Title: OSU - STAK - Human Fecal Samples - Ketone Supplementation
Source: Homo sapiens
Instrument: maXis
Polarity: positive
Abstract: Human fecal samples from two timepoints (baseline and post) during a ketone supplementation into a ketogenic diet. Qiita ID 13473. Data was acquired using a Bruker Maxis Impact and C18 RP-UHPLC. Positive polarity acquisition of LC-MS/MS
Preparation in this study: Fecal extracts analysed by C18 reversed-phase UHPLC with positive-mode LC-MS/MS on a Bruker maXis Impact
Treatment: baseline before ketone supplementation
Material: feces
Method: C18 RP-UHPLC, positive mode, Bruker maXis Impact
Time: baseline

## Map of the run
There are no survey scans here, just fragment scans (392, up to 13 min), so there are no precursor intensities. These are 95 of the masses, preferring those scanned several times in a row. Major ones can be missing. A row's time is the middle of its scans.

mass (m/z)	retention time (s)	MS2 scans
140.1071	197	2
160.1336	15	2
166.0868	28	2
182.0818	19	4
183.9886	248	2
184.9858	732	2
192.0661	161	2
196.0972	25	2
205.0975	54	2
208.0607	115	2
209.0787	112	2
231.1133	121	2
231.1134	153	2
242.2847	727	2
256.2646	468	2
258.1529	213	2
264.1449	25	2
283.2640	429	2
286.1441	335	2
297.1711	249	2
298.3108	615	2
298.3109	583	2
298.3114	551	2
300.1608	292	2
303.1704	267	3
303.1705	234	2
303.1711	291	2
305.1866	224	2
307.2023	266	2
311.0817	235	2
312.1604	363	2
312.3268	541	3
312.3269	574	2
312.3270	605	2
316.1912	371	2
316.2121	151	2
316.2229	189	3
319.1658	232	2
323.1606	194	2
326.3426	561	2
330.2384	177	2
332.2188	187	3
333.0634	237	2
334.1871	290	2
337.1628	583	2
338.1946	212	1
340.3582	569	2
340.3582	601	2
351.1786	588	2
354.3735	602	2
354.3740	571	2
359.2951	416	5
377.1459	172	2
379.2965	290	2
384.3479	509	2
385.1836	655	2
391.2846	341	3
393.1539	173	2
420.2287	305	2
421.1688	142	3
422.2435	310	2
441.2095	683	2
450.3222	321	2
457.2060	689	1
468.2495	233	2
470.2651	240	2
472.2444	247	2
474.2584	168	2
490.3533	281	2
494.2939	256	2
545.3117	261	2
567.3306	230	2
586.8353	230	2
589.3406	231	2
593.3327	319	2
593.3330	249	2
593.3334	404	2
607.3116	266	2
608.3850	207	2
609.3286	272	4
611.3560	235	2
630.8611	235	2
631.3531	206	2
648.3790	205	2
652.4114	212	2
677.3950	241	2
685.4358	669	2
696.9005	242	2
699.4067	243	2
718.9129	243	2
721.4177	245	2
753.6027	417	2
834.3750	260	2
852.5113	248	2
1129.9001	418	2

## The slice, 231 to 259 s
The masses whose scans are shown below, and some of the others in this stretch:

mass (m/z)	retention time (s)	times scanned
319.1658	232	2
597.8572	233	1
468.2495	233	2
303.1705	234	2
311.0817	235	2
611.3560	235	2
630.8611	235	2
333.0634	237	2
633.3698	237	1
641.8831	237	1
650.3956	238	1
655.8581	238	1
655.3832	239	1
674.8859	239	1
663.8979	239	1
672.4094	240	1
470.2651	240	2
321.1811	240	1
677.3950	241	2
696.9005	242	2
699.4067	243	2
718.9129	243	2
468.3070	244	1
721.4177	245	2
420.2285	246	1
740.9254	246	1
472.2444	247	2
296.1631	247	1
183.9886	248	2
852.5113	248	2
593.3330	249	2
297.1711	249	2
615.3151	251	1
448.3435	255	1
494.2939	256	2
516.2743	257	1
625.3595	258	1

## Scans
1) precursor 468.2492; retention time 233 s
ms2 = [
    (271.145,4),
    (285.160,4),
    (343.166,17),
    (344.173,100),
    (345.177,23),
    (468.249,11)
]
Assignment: Composition C26H34N3O5+; not identified further. May be an in-source fragment. Estimated probability 0.96.
Peak formulas, by exact mass:
  285.160 C17H21N2O2+
  343.166 C19H23N2O4+
  344.173 C19H24N2O4+•
  468.249 precursor

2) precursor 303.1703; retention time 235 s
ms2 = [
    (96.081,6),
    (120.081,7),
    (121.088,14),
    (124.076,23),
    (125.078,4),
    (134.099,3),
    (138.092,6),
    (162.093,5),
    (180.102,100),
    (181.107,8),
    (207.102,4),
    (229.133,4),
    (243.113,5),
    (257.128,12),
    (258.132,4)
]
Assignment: Ion formula probably C17H23N2O3+. Estimated probability 0.53.
Peak formulas, by exact mass:
  96.081 C6H10N+
  120.081 C8H10N+
  121.088 C8H11N+•
  124.076 C7H10NO+
  180.102 C10H14NO2+
  229.133 C14H17N2O+
  243.113 C14H15N2O2+
  257.128 C15H17N2O2+

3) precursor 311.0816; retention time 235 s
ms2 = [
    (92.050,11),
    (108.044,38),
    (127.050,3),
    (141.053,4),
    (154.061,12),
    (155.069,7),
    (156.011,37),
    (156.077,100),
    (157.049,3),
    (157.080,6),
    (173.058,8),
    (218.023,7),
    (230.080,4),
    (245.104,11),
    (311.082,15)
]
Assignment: Composition C12H15N4O4S+; not identified further. Estimated probability 1.00.
Peak formulas, by exact mass:
  92.050 C6H6N+
  108.044 C6H6NO+
  154.061 C6H8N3O2+
  156.011 C6H6NO2S+
  156.077 C6H10N3O2+
  218.023 C6H8N3O4S+
  245.104 C12H13N4O2+
  311.082 precursor

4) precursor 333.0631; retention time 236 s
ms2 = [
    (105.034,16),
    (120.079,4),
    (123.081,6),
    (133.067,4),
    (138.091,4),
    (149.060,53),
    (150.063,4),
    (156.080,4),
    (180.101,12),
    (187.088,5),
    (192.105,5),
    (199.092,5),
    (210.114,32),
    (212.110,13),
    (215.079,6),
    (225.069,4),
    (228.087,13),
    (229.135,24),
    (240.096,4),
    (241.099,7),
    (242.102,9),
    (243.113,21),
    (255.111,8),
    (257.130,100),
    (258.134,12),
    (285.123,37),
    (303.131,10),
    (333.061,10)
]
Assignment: Composition C12H14N4NaO4S+; not identified further. Another ion of the same compound would help confirm this. Some main peaks are unassigned, so the spectrum may be mixed.

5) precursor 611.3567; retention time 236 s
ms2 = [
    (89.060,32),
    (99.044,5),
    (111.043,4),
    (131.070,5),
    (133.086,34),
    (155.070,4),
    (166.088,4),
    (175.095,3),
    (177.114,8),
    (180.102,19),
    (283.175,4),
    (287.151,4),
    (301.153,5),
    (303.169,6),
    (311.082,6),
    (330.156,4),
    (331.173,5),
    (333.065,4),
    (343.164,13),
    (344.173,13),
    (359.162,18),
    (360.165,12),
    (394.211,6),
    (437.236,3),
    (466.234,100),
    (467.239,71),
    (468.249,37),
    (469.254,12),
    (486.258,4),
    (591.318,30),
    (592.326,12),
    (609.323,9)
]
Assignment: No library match. No formula scored well. By mass alone: 133.086 C6H13O3+, 99.044 C5H7O2+, 89.060 C4H9O2+.

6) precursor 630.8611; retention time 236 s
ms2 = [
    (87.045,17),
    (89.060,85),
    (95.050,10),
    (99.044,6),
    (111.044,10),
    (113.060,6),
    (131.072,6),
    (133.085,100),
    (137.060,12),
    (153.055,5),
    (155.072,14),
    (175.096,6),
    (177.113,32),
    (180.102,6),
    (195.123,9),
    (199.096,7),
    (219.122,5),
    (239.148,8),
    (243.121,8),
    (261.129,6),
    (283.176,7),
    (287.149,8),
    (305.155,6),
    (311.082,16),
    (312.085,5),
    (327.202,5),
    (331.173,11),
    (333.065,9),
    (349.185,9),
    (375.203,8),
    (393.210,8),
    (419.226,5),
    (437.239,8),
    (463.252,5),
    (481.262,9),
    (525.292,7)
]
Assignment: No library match. No formula scored well. By mass alone: 113.060 C6H9O2+, 99.044 C5H7O2+, 89.060 C4H9O2+, 87.045 C4H7O2+.

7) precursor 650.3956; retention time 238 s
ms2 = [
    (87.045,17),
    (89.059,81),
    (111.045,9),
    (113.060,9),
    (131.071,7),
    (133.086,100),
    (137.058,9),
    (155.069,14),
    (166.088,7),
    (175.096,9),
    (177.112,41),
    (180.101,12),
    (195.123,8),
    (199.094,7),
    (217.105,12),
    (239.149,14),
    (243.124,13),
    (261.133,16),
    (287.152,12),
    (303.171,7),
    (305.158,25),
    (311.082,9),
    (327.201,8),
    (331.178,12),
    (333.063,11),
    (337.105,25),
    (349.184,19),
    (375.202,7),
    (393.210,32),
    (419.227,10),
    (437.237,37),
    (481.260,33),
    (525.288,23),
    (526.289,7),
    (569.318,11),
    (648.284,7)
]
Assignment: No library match. No formula scored well. By mass alone: 131.071 C6H11O3+, 113.060 C6H9O2+, 111.045 C6H7O2+, 89.059 C4H9O2+, 87.045 C4H7O2+.

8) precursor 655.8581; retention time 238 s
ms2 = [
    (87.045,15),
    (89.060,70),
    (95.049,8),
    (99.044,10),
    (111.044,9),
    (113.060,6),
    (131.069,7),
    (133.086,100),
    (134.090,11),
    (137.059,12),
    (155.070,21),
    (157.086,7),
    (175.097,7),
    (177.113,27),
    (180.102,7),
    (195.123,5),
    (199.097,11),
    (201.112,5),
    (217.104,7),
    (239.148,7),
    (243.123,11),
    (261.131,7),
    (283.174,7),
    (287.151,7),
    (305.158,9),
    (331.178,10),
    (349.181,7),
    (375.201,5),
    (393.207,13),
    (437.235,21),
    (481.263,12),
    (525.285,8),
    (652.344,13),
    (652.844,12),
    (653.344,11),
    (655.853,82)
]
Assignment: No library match. No formula scored well. By mass alone: 157.086 C8H13O3+, 155.070 C8H11O3+, 133.086 C6H13O3+, 113.060 C6H9O2+, 111.044 C6H7O2+, 89.060 C4H9O2+, 87.045 C4H7O2+.

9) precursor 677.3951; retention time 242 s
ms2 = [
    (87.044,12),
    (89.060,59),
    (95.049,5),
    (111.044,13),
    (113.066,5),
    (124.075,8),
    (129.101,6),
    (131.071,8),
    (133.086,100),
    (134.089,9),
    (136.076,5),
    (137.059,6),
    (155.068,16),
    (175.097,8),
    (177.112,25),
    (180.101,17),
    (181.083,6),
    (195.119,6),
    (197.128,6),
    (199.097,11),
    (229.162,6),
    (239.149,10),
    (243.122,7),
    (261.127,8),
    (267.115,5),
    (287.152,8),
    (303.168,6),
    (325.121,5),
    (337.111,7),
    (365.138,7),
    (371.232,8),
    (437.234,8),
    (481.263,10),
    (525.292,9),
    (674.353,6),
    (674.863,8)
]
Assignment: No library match. No formula scored well. By mass alone: 136.076 C8H10NO+, 131.071 C6H11O3+, 89.060 C4H9O2+, 87.044 C4H7O2+.

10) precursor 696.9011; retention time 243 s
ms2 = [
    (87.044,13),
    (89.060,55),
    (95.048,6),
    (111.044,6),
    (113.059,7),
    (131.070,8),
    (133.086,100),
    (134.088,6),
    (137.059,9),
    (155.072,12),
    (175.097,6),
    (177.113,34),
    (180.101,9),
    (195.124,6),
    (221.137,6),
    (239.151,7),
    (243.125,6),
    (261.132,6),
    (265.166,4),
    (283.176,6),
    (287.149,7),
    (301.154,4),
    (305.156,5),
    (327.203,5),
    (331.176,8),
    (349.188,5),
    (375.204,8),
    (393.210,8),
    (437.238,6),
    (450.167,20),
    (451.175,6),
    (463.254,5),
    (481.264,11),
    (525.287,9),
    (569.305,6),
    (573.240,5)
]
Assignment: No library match. No formula scored well. By mass alone: 89.060 C4H9O2+, 87.044 C4H7O2+.

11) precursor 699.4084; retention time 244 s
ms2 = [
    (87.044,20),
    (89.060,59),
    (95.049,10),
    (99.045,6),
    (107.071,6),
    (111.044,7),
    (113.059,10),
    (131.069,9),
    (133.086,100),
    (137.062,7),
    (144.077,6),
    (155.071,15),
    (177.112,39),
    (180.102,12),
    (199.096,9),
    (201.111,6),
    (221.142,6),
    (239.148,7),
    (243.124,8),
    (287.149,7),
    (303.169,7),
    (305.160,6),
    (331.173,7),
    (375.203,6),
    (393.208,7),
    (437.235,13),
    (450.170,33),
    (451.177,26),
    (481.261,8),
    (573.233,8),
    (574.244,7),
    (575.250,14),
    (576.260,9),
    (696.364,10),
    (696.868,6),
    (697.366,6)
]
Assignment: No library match. No formula scored well. By mass alone: 155.071 C8H11O3+, 111.044 C6H7O2+, 107.071 C4H11O3+, 89.060 C4H9O2+, 87.044 C4H7O2+.

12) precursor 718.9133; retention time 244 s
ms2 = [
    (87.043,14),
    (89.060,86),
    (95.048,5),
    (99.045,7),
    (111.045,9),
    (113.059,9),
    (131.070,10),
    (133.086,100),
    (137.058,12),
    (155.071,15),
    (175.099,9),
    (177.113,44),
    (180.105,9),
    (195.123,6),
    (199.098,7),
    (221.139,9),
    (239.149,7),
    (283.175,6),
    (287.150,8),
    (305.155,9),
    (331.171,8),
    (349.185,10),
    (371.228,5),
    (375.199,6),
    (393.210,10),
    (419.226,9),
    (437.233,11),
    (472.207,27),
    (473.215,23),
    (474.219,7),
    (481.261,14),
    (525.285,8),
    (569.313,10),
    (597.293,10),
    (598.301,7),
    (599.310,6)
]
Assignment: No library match. No formula scored well. By mass alone: 155.071 C8H11O3+, 133.086 C6H13O3+, 111.045 C6H7O2+, 89.060 C4H9O2+, 87.043 C4H7O2+.

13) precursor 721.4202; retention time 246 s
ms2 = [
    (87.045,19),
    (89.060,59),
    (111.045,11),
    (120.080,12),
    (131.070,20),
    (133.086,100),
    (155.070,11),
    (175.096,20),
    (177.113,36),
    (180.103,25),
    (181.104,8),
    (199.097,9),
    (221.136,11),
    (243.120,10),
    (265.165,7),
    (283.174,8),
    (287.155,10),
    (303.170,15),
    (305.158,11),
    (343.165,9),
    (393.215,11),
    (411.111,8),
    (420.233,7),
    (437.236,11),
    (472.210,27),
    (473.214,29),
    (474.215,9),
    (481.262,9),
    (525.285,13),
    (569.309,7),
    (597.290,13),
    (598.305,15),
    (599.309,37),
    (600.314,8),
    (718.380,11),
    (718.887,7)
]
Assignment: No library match. No formula scored well. By mass alone: 120.080 C8H10N+, 111.045 C6H7O2+, 89.060 C4H9O2+, 87.045 C4H7O2+.

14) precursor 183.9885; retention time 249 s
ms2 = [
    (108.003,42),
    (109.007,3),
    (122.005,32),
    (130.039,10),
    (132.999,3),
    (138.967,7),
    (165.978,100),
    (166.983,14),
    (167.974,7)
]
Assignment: Tentatively 2-hydroxysulfanyl-1,3-benzothiazole, OSc1nc2ccccc2s1 (C7H5NOS2, [M+H]+). Estimated probability 0.60.
Chance of each structure for C7H5NOS2 [M+H]+:
  2-hydroxysulfanyl-1,3-benzothiazole, OSc1nc2ccccc2s1 (0.60)
  other (0.40)
Peak formulas, by exact mass:
  108.003 C6H4S+•
  122.005 C6H4NS+
  165.978 C7H4NS2+

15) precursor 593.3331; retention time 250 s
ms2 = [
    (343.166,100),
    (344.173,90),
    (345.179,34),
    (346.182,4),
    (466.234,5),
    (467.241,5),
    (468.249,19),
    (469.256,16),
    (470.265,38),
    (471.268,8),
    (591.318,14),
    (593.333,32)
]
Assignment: C33H45N4O6+; most likely C33H44N4O6 as [M+H]+. No structure assigned. Estimated probability 0.88.
Chance of each structure for C33H44N4O6 [M+H]+:
  CCC1=C(C)C(=O)NC1CC1=NC(=Cc2[nH]c(CC3NC(=O)C(CC)C3C)c(C)c2CCC(=O)O)C(CCC(=O)O)=C1C (in silico) (0.12)
  CCC=C(C)C(Cc1[nH]c(C=C2N=C(CC3NC(=O)C(C)=C3CC)C(C)=C2CCC(=O)O)c(CCC(=O)O)c1C)NC=O (0.04)
  other (0.84)
Peak formulas, by exact mass:
  343.166 C19H23N2O4+
  344.173 C19H24N2O4+•
  466.234 C26H32N3O5+
  467.241 C28H35O6+
  468.249 C26H34N3O5+
  469.256 C28H37O6+
  470.265 C26H36N3O5+
  593.333 precursor

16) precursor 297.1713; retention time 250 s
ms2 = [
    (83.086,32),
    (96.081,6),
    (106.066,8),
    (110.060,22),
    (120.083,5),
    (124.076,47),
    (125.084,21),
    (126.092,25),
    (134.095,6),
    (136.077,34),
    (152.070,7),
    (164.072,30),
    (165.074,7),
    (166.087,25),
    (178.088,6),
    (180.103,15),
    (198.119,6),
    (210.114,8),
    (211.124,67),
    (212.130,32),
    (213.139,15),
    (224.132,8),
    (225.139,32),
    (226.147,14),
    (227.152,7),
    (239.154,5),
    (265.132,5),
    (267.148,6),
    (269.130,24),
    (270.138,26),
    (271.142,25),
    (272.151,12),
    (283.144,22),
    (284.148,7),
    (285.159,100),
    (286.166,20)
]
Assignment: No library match. No formula scored well. By mass alone: 126.092 C7H12NO+, 124.076 C7H10NO+, 96.081 C6H10N+, 83.086 C6H11+.

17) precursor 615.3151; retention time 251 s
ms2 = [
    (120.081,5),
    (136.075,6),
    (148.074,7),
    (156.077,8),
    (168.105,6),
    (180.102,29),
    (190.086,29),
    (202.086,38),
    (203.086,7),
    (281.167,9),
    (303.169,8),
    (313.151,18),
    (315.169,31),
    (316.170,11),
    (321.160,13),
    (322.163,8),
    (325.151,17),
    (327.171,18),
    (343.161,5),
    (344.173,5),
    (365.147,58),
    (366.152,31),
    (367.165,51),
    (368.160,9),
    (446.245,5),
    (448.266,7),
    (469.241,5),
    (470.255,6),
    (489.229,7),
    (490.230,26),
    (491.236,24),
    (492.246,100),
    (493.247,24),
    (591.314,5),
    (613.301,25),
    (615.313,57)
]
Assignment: Comes out with scan 15, and together they fit one molecule, C33H44N4O6, as [M+H]+ there and [M+Na]+ here. Tentatively Urobilinogen, CCC1=C(C)C(Cc2[nH]c(Cc3[nH]c(CC4NC(=O)C(C)=C4CC)c(C)c3CCC(=O)O)c(CCC(=O)O)c2C)NC1=O (C33H44N4O6, [M+Na]+). Estimated probability 0.51.
Chance of each structure for C33H44N4O6 [M+Na]+:
  Urobilinogen, CCC1=C(C)C(Cc2[nH]c(Cc3[nH]c(CC4NC(=O)C(C)=C4CC)c(C)c3CCC(=O)O)c(CCC(=O)O)c2C)NC1=O (0.51)
  CCC1=C(C)C(Cc2[nH]c(Cc3[nH]c(CC4NC(=O)C(CC)=C4C)c(C)c3CCC(=O)O)c(CCC(=O)O)c2C)NC1=O (0.07)
  other (0.42)
Peak formulas, by exact mass:
  120.081 C8H10N+
  136.075 C8H10NO+
  180.102 C10H14NO2+
  190.086 C11H12NO2+
  202.086 C12H12NO2+
  322.163 C15H25NNaO5+
  344.173 C20H23N3NaO+
  448.266 C23H39NNaO6+
  469.241 C23H34N4NaO5+
  490.230 C26H33N3NaO5+
  492.246 C26H35N3NaO5+
  615.313 precursor

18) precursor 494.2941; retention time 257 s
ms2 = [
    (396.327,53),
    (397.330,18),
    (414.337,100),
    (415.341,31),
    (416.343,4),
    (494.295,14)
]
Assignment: C27H44NO5S+; most likely C27H43NO5S as [M+H]+. No structure assigned. Estimated probability 0.81.
Peak formulas, by exact mass:
  396.327 C27H42NO+
  414.337 C27H44NO2+
  494.295 precursor

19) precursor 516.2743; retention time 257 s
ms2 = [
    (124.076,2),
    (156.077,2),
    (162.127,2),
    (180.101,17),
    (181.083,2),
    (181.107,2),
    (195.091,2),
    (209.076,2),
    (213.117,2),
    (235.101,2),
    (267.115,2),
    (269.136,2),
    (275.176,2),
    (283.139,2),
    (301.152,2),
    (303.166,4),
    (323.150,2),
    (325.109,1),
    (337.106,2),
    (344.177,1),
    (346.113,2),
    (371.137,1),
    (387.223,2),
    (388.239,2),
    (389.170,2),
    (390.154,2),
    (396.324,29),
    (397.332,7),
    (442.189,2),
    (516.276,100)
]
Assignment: Comes out with scan 18, and the two masses fit one molecule, C27H43NO5S, as [M+H]+ there and [M+Na]+ here. That would make the ion C27H43NNaO5S+.
Peak formulas, by exact mass:
  124.076 C7H10NO+
  162.127 C11H16N+
  180.101 C10H14NO2+
  181.083 C8H14NaO3+
  235.101 C10H19O4S+
  303.166 C18H25NOS+•
  337.106 C15H22NaO5S+
  396.324 C25H43NNaO+
  516.276 precursor

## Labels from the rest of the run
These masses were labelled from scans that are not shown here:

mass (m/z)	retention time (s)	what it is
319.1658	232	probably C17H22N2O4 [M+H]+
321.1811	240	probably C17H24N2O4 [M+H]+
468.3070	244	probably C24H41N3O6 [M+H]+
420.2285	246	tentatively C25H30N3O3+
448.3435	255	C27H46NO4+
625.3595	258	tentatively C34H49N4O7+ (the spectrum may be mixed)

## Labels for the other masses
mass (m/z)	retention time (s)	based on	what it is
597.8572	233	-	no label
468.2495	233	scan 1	probably C26H34N3O5+
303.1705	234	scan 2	tentatively C17H23N2O3+
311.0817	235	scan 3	C12H15N4O4S+
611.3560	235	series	probably a PEG-type polymer or detergent, in a series 44.026 Da apart in neutral mass
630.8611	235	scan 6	no label
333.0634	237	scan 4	probably C12H14N4NaO4S+ (the spectrum may be mixed)
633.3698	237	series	probably a PEG-type polymer or detergent, in a series 44.026 Da apart in neutral mass
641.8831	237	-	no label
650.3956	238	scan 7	no label
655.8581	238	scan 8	no label
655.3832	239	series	probably a PEG-type polymer or detergent, in a series 44.026 Da apart in neutral mass
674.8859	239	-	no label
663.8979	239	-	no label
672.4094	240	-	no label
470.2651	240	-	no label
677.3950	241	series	probably a PEG-type polymer or detergent, in a series 44.026 Da apart in neutral mass
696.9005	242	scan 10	no label
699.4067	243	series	probably a PEG-type polymer or detergent, in a series 44.026 Da apart in neutral mass
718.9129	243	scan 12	no label
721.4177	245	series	probably a PEG-type polymer or detergent, in a series 44.026 Da apart in neutral mass
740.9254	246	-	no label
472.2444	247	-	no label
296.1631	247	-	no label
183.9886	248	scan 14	tentatively 2-hydroxysulfanyl-1,3-benzothiazole, C7H5NOS2 [M+H]+, usually a lab contaminant
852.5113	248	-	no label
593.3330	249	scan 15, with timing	probably [M+H]+ of the molecule that gives 615.3151 (tentatively Urobilinogen)
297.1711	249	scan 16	no label
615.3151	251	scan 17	tentatively Urobilinogen, C33H44N4O6 [M+Na]+
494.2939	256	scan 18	probably C27H43NO5S [M+H]+
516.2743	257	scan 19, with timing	probably [M+Na]+ of the molecule that gives 494.2939 (C27H43NO5S)

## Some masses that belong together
- At 251 s, 2 masses probably come from one molecule, tentatively Urobilinogen (C33H44N4O6): 615.3151 [M+Na]+ and 593.3330 [M+H]+.
- At 256 s, 2 masses probably come from one molecule, C27H43NO5S: 494.2939 [M+H]+ and 516.2743 [M+Na]+.